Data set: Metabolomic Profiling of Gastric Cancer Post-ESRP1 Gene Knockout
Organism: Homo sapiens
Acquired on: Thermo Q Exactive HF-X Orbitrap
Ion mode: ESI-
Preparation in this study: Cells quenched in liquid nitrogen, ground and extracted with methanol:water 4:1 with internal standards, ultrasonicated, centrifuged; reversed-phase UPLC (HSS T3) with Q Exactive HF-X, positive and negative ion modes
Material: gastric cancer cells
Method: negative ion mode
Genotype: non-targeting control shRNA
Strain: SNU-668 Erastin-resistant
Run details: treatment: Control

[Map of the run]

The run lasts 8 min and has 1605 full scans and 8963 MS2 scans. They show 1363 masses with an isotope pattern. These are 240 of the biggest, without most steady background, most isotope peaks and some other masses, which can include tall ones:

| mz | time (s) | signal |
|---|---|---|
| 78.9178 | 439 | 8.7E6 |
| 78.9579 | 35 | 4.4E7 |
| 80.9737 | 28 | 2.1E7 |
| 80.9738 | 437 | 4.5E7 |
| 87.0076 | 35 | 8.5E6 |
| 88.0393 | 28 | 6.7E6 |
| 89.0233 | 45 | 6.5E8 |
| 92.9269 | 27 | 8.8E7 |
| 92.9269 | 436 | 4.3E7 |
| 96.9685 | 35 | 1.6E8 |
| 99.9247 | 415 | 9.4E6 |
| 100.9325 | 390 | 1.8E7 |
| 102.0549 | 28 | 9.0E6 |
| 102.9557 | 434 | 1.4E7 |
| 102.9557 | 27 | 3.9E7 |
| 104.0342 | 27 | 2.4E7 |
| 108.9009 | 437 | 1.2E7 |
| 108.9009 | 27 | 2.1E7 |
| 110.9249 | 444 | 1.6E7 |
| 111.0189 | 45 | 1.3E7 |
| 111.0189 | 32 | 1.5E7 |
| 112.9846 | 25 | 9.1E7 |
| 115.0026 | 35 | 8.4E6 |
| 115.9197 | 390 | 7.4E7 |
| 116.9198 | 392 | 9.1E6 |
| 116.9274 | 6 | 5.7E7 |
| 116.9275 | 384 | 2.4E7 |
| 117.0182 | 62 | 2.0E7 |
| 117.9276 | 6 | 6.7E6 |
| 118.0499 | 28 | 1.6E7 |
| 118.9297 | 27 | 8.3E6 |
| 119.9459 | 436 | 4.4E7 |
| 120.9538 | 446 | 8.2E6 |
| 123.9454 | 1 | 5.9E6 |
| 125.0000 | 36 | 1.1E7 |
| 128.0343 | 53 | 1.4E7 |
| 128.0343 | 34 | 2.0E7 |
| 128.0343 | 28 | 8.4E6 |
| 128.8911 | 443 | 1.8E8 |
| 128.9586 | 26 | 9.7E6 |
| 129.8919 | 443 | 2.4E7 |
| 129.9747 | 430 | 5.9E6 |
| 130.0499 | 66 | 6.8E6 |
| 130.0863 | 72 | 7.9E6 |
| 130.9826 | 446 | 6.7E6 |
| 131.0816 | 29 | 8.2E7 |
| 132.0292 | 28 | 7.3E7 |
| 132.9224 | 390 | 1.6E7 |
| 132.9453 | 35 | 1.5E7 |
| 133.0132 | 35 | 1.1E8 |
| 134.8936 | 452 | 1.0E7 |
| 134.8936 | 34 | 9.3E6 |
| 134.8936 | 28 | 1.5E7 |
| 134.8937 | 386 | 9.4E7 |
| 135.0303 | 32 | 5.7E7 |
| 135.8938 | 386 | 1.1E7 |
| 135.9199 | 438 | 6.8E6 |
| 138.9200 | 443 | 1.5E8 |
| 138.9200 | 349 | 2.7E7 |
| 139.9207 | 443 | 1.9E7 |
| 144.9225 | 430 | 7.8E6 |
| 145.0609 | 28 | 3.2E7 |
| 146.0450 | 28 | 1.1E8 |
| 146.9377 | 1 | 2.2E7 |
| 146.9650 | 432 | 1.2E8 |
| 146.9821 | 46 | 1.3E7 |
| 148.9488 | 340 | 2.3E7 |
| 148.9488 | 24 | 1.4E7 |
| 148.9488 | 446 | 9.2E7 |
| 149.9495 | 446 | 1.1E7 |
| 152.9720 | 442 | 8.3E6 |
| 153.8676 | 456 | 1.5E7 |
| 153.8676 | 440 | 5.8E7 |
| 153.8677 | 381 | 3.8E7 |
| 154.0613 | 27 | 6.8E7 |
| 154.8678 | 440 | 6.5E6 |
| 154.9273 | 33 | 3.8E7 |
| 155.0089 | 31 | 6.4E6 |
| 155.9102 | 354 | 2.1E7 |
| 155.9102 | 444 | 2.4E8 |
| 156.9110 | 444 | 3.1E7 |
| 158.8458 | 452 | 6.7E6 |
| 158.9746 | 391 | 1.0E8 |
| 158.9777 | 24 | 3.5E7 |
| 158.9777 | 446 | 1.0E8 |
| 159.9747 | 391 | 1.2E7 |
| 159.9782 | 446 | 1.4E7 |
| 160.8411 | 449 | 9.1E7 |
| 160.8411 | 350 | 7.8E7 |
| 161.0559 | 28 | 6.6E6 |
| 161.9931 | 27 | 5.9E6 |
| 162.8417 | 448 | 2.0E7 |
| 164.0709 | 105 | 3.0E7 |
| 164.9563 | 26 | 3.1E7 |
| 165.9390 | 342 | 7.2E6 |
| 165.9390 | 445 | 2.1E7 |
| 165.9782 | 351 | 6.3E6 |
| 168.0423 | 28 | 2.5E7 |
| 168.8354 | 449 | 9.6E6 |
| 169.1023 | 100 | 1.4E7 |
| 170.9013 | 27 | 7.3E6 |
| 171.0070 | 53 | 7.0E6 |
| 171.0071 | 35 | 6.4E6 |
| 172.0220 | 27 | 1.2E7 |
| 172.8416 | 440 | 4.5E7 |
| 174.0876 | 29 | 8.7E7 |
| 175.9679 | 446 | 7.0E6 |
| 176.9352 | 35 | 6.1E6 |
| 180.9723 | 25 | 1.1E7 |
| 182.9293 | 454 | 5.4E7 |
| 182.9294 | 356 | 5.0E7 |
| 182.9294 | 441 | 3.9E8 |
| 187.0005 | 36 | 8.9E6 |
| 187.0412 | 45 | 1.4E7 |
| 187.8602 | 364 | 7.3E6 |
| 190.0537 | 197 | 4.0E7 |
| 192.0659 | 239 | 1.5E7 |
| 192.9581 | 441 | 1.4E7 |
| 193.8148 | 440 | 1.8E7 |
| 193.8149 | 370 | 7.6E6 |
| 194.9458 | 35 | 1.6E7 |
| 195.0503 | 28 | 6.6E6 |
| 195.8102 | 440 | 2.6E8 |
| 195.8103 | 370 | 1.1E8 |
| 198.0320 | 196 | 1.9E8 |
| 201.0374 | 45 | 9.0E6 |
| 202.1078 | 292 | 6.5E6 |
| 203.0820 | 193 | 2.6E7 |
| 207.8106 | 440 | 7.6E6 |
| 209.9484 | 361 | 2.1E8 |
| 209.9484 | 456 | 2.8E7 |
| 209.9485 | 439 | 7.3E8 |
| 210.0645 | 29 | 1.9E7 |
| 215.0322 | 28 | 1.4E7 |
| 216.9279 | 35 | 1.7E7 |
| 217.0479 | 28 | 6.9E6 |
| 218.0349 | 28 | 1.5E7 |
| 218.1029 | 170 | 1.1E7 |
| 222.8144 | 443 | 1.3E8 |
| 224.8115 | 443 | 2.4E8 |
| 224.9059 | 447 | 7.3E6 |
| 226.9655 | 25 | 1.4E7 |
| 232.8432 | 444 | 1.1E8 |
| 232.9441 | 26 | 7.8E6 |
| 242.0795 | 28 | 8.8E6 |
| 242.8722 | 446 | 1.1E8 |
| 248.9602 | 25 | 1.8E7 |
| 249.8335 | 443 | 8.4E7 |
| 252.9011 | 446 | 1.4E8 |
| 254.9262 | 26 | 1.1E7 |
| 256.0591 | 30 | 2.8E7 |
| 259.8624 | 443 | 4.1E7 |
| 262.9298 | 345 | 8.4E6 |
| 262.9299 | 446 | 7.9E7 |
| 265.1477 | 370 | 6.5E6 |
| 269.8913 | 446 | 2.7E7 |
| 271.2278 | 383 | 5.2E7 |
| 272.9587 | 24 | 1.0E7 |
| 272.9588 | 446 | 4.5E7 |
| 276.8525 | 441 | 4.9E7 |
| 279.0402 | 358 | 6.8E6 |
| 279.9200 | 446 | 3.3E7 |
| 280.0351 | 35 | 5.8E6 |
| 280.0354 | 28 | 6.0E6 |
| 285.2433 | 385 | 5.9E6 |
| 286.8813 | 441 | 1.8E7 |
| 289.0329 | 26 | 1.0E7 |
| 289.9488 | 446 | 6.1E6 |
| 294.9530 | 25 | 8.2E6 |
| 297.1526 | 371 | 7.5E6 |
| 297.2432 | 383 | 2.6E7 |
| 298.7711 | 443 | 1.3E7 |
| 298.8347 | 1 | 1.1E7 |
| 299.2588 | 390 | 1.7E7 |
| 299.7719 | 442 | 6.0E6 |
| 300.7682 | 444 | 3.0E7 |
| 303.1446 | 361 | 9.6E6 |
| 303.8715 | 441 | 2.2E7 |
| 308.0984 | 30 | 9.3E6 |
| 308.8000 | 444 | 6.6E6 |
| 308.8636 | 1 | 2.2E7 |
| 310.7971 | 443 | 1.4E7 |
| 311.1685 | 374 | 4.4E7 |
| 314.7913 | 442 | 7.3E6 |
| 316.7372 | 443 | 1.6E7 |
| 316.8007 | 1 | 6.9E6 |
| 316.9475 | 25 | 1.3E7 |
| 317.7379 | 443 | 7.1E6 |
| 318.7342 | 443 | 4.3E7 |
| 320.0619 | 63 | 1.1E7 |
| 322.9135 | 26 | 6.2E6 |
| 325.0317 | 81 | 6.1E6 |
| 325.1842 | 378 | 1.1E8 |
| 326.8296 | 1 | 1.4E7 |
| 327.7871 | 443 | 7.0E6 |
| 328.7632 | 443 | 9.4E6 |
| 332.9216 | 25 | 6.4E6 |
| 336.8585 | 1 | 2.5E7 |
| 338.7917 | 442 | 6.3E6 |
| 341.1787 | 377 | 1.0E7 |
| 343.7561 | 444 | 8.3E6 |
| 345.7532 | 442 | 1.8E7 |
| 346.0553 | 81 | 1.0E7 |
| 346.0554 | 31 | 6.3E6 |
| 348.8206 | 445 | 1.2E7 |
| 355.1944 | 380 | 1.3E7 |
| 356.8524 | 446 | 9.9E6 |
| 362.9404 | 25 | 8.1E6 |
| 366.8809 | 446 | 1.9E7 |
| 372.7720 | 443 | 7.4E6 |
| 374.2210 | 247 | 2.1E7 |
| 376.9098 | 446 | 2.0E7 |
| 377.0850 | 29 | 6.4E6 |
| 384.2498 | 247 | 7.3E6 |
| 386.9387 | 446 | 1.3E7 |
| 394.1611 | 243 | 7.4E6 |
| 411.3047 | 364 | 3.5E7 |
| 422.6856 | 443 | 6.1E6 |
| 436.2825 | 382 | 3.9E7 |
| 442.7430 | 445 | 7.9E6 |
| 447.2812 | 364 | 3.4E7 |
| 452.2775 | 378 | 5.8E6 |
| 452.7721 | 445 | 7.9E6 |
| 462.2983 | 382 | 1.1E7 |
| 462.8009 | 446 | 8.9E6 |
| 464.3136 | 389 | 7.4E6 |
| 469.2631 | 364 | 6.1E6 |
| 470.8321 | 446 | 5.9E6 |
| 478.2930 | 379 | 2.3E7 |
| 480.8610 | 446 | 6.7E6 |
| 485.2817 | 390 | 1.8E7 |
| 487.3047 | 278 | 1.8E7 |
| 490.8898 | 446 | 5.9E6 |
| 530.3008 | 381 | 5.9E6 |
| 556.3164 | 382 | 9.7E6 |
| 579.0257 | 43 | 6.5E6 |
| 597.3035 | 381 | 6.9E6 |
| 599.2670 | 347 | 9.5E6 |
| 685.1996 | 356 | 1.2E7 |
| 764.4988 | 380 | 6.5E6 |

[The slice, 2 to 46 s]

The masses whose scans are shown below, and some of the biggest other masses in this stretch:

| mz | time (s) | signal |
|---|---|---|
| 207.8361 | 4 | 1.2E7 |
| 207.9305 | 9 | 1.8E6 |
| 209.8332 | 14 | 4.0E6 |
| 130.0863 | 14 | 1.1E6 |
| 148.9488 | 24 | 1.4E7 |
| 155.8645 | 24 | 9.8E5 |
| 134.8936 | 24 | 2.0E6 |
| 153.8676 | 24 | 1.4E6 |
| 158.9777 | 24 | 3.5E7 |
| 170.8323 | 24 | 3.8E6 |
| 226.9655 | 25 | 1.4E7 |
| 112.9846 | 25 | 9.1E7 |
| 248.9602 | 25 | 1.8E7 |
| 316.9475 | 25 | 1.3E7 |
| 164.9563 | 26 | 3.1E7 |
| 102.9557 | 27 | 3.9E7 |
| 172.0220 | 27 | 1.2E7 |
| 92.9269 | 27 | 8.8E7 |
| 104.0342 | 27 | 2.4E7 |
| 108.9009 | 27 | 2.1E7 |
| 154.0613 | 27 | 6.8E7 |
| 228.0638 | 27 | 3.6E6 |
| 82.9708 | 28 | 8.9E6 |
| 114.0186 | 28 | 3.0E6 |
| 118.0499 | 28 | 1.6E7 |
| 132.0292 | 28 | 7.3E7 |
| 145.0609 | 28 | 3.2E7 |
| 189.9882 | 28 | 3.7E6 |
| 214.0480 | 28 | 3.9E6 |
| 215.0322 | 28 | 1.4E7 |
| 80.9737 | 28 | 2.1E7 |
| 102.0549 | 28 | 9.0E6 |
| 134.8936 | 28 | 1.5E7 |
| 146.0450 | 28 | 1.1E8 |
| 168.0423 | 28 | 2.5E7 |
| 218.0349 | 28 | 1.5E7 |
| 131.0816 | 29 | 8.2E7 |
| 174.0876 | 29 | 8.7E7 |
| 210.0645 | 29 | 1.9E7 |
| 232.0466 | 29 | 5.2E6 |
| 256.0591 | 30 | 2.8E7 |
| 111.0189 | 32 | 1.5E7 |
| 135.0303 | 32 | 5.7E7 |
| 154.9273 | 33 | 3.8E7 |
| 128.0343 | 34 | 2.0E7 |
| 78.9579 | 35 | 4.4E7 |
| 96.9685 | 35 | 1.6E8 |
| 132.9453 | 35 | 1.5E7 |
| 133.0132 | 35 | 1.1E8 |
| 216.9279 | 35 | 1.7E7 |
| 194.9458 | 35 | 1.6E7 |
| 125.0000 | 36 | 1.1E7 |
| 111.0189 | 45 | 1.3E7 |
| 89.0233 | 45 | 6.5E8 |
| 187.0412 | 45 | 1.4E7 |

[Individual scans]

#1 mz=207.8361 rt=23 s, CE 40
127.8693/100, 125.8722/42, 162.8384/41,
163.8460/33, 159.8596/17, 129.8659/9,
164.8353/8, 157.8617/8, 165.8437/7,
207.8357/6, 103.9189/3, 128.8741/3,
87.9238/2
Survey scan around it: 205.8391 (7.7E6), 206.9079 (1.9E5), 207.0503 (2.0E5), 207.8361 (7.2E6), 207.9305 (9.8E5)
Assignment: Reads as inorganic or metal-containing ion.

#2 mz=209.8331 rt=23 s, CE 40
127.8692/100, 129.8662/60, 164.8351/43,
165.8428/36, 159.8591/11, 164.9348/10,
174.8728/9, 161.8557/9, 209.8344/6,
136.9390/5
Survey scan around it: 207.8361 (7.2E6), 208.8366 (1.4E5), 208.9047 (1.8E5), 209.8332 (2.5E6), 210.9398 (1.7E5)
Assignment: Reads as inorganic or metal-containing ion.

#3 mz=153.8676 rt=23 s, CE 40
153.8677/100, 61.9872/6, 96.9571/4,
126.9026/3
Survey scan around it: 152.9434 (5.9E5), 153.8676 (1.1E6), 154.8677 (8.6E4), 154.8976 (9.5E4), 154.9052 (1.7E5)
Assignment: Reads as inorganic or metal-containing ion.

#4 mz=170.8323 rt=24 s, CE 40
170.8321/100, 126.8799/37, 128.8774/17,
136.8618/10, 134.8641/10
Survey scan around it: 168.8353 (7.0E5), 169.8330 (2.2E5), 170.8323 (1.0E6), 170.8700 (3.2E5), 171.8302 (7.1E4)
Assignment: Reads as inorganic or metal-containing ion.

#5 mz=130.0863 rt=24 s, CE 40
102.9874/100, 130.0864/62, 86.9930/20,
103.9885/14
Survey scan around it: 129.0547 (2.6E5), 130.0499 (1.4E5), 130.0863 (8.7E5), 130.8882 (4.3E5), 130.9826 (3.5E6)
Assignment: Tentative composition C6H12NO2-. Some main peaks are unassigned, so the spectrum may be mixed.

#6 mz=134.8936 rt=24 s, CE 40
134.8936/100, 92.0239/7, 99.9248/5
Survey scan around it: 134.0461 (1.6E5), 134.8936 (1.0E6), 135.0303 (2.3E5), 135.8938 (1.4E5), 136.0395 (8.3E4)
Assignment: Reads as inorganic or metal-containing ion. A better scan would help confirm this.

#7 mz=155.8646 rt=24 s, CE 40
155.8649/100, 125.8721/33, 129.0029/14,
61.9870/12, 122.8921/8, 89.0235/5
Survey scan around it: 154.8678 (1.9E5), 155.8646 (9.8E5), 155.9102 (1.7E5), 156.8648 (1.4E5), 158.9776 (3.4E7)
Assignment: Reads as inorganic or metal-containing ion.

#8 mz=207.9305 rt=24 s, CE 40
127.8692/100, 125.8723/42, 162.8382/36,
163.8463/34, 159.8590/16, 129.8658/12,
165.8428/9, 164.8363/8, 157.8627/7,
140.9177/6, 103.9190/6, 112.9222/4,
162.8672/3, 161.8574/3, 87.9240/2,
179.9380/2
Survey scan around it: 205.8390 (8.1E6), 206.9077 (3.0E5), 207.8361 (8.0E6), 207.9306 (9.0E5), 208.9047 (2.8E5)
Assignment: Reads as inorganic or metal-containing ion. The spectrum may be mixed.

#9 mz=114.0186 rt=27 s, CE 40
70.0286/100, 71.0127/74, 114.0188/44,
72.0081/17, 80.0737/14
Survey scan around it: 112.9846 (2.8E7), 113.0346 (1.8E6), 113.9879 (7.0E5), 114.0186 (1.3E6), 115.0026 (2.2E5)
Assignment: Ion C4H4NO3-, likely [M-H]- of C4H5NO3; structure open.
Ranked candidates for C4H5NO3 [M-H]-: Maleamic acid, NC(=O)C=CC(=O)O: 0.32; 4-oxoazetidine-2-carboxylic acid, O=C1CC(C(=O)O)N1: 0.04; something else: 0.64
Assigned peaks: m/z 114.0188 C4H4NO3- precursor; m/z 72.0081 C2H2NO2- (C2H2O lost); m/z 71.0127 C3H3O2- (HNCO lost); m/z 70.0286 C3H4NO- (CO2 lost)

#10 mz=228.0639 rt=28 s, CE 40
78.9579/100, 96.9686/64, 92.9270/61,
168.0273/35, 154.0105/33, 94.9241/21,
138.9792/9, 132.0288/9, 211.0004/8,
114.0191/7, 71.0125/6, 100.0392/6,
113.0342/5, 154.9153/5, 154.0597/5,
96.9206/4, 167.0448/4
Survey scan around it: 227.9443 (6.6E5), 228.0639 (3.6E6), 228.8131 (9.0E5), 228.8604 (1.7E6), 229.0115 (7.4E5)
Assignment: Ion C6H15NO6P-, likely [M-H]- of C6H16NO6P; structure open. Likely class: Organic phosphoric acids and derivatives.
Ranked candidates for C6H16NO6P [M-H]-: CCNCC(O)C(O)COP(=O)(O)O (in silico): 0.11; O=P(O)(O)OCC(O)CNCCCO: 0.06; CC(CO)NCC(O)COP(=O)(O)O (in silico): 0.03; something else: 0.80
Assigned peaks: m/z 138.9792 C2H4O5P- (C4H11NO lost); m/z 114.0191 C4H4NO3-; m/z 100.0392 C4H6NO2-; m/z 96.9686 H2O4P-; m/z 78.9579 O3P-; m/z 71.0125 C3H3O2-

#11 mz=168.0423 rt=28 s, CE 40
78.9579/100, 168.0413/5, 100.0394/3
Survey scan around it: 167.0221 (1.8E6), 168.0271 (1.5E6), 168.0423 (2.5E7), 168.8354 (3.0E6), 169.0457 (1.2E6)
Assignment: [M-H]- of C4H12NO4P; best candidate, uncertain: Demanyl phosphate, CN(C)CCOP(=O)(O)O. Likely class: Organic phosphoric acids and derivatives.
Ranked candidates for C4H12NO4P [M-H]-: Demanyl phosphate, CN(C)CCOP(=O)(O)O: 0.67; something else: 0.33
Assigned peaks: m/z 168.0413 C4H11NO4P- precursor; m/z 78.9579 O3P- (C4H11NO lost)

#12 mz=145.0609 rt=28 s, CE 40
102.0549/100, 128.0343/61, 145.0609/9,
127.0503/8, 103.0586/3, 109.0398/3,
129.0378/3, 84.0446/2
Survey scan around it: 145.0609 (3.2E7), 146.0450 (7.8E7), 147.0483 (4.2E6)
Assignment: Ion formula C5H9N2O3-; adduct and structure open. Likely class: Carboxylic acids and derivatives.
Assigned peaks: m/z 145.0609 C5H9N2O3- precursor; m/z 128.0343 C5H6NO3- (NH3 lost); m/z 127.0503 C5H7N2O2- (H2O lost); m/z 102.0549 C4H8NO2- (HNCO lost)

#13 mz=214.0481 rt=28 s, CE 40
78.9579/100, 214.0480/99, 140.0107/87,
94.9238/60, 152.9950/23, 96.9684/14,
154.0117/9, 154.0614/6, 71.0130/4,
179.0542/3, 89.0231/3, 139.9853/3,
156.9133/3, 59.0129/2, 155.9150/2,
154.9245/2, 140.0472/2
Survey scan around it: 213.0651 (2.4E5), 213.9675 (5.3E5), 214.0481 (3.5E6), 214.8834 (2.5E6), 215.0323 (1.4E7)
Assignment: Comes out with scan 11, and the two masses fit one molecule, C4H12NO4P, as [M-H]- there and [M+HCOO]- here. So this ion is probably C5H13NO6P-.
Assigned peaks: m/z 214.0480 C5H13NO6P- precursor; m/z 152.9950 C3H6O5P- (C2H7NO lost); m/z 140.0107 C2H7NO4P- (C3H6O2 lost); m/z 96.9684 H2O4P-; m/z 78.9579 O3P-

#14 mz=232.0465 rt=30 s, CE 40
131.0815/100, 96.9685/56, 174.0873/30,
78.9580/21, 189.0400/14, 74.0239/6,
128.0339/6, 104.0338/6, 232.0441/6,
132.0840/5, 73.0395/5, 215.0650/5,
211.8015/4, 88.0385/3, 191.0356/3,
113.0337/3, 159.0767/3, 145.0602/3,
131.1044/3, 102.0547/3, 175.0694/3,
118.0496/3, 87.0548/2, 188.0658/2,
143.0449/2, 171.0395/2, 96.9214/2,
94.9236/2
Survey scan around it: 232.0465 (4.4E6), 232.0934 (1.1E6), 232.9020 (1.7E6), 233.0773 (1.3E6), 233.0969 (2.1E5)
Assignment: Ion formula C6H12ClN3NaO3-; adduct and structure open. This ion alone may not settle the call.
Assigned peaks: m/z 232.0441 C6H12ClN3NaO3- precursor; m/z 189.0400 C5H11ClN2NaO2- (HNCO lost); m/z 174.0873 C6H12N3O3- (ClNa lost); m/z 131.0815 C5H11N2O2-; m/z 128.0339 C5H6NO3-; m/z 104.0338 C3H6NO3-; m/z 96.9685 CH2ClO3-; m/z 78.9580 CClO2-; m/z 74.0239 C2H4NO2-; m/z 73.0395 C2H5N2O-

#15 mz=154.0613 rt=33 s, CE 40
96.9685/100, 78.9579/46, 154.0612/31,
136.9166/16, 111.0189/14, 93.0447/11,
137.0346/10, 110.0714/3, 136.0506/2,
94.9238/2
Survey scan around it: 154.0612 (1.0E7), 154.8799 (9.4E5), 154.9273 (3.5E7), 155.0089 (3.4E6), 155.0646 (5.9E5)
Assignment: Ion formula C6H8N3O2-; adduct and structure open. Some main peaks are unassigned, so the spectrum may be mixed.

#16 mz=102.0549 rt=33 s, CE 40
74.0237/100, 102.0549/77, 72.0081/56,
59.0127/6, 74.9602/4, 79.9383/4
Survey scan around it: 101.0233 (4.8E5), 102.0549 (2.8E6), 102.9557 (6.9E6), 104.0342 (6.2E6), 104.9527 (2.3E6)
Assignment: Appears at about the same time as scan 12, whose fragments include this mass, so it may be a piece formed before the scan. Going by this scan only: Mass differences fit C2H4 to 74.0237. No confident formula. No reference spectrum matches.

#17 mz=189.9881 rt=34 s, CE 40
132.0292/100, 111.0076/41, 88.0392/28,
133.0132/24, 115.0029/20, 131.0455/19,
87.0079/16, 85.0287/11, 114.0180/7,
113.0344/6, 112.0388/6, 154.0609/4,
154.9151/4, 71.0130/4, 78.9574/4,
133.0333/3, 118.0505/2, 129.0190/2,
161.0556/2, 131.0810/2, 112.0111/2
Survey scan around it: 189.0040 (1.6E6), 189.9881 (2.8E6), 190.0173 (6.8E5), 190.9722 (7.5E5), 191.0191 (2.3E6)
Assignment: No confident formula. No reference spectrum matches.

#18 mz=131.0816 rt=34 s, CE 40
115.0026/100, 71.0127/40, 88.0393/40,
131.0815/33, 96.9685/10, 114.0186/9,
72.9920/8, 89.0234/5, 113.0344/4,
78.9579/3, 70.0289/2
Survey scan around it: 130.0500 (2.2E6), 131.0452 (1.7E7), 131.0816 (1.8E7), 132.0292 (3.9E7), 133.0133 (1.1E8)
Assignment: Ion C5H11N2O2-, likely [M-H]- of C5H12N2O2; structure open.

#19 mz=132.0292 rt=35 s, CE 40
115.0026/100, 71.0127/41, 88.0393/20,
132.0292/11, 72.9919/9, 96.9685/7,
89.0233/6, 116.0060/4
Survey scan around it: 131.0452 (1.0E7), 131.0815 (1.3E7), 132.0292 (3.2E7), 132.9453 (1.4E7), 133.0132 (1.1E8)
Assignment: Tentatively Aspartic acid, NC(CC(=O)O)C(=O)O or a related isomer (C4H7NO4, [M-H]-).
Ranked candidates for C4H7NO4 [M-H]-: Aspartic acid, NC(CC(=O)O)C(=O)O: 0.48; 4-amino-2-hydroxy-4-oxobutanoic acid, NC(=O)CC(O)C(=O)O: 0.09; something else: 0.43
Assigned peaks: m/z 132.0292 C4H6NO4- precursor; m/z 115.0026 C4H3O4- (NH3 lost); m/z 89.0233 C3H5O3- (HNCO lost); m/z 88.0393 C3H6NO2- (CO2 lost); m/z 72.9919 C2HO3- (C2H5NO lost); m/z 71.0127 C3H3O2- (CH3NO2 lost)

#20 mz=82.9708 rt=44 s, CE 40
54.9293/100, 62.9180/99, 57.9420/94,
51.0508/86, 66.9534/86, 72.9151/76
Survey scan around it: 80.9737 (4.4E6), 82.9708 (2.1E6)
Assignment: Reads as inorganic or metal-containing ion.

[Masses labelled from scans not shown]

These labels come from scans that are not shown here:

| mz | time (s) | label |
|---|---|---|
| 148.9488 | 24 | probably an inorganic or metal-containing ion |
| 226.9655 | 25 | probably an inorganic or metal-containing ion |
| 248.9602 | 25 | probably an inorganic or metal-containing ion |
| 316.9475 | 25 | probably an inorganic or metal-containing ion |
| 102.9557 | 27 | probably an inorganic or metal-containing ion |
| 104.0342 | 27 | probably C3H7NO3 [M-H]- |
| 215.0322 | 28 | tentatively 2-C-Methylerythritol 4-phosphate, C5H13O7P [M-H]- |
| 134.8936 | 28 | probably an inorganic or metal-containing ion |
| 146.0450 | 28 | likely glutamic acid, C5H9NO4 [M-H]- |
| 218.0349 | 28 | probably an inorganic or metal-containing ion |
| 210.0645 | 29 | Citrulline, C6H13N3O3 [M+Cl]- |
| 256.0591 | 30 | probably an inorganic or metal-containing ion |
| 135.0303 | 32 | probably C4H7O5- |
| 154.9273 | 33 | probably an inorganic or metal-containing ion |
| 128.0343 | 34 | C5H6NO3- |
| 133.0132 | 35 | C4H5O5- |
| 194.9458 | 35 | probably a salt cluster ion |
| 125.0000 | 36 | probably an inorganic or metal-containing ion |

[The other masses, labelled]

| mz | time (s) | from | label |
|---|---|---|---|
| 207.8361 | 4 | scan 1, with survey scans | probably an isotope peak of 205.8391 |
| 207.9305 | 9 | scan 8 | probably an inorganic or metal-containing ion |
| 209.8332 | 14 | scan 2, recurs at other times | probably an inorganic or metal-containing ion (perhaps background, or a peak's tail) |
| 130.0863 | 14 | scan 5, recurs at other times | tentatively C6H12NO2- (the spectrum may be mixed) (perhaps background, or a peak's tail) |
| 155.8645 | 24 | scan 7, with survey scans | probably an isotope peak of 153.8676 |
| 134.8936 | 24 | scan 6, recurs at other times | probably an inorganic or metal-containing ion (perhaps background, or a peak's tail) |
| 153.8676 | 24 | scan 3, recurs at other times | probably an inorganic or metal-containing ion (perhaps background, or a peak's tail) |
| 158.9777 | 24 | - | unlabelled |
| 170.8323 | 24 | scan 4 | probably an inorganic or metal-containing ion |
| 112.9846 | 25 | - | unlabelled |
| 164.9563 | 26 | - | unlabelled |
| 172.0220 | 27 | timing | probably [M-H+HCOONa]- of the molecule that gives 104.0342 (C3H7NO3) |
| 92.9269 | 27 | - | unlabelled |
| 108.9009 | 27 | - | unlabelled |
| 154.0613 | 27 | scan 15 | probably C6H8N3O2- (the spectrum may be mixed) |
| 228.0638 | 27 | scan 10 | probably C6H16NO6P [M-H]- |
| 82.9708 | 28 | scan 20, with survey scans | probably an isotope peak of 80.9737 |
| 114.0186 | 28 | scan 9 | probably C4H5NO3 [M-H]- |
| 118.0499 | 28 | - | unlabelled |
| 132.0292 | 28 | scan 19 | tentatively Aspartic acid or an isomer, C4H7NO4 [M-H]- |
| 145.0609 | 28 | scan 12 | C5H9N2O3- |
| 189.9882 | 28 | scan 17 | unlabelled |
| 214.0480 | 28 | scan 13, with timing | probably [M+HCOO]- of the molecule that gives 168.0423 (tentatively Demanyl phosphate) |
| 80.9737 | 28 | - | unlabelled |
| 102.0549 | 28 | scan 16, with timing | probably an in-source fragment of the molecule that gives 145.0609 (C5H9N2O3-) |
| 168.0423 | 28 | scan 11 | tentatively Demanyl phosphate, C4H12NO4P [M-H]- |
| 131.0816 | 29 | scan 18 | probably C5H12N2O2 [M-H]- |
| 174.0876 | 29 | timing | probably [M-H]- of the molecule that gives 210.0645 (Citrulline) |
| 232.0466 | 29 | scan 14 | probably C6H12ClN3NaO3- |
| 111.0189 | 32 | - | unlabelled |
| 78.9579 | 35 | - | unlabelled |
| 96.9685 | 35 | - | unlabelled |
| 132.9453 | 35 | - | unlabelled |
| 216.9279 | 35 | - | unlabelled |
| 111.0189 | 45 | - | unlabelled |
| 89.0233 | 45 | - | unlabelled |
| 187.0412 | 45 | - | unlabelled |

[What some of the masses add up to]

- At 27 s, 2 masses probably come from one molecule, C3H7NO3: 104.0342 [M-H]- and 172.0220 [M-H+HCOONa]-.
- At 28 s, 2 masses probably come from one molecule, tentatively Demanyl phosphate (C4H12NO4P): 168.0423 [M-H]- and 214.0480 [M+HCOO]-.
- At 29 s, 2 masses probably come from one molecule, Citrulline (C6H13N3O3): 210.0645 [M+Cl]- and 174.0876 [M-H]-.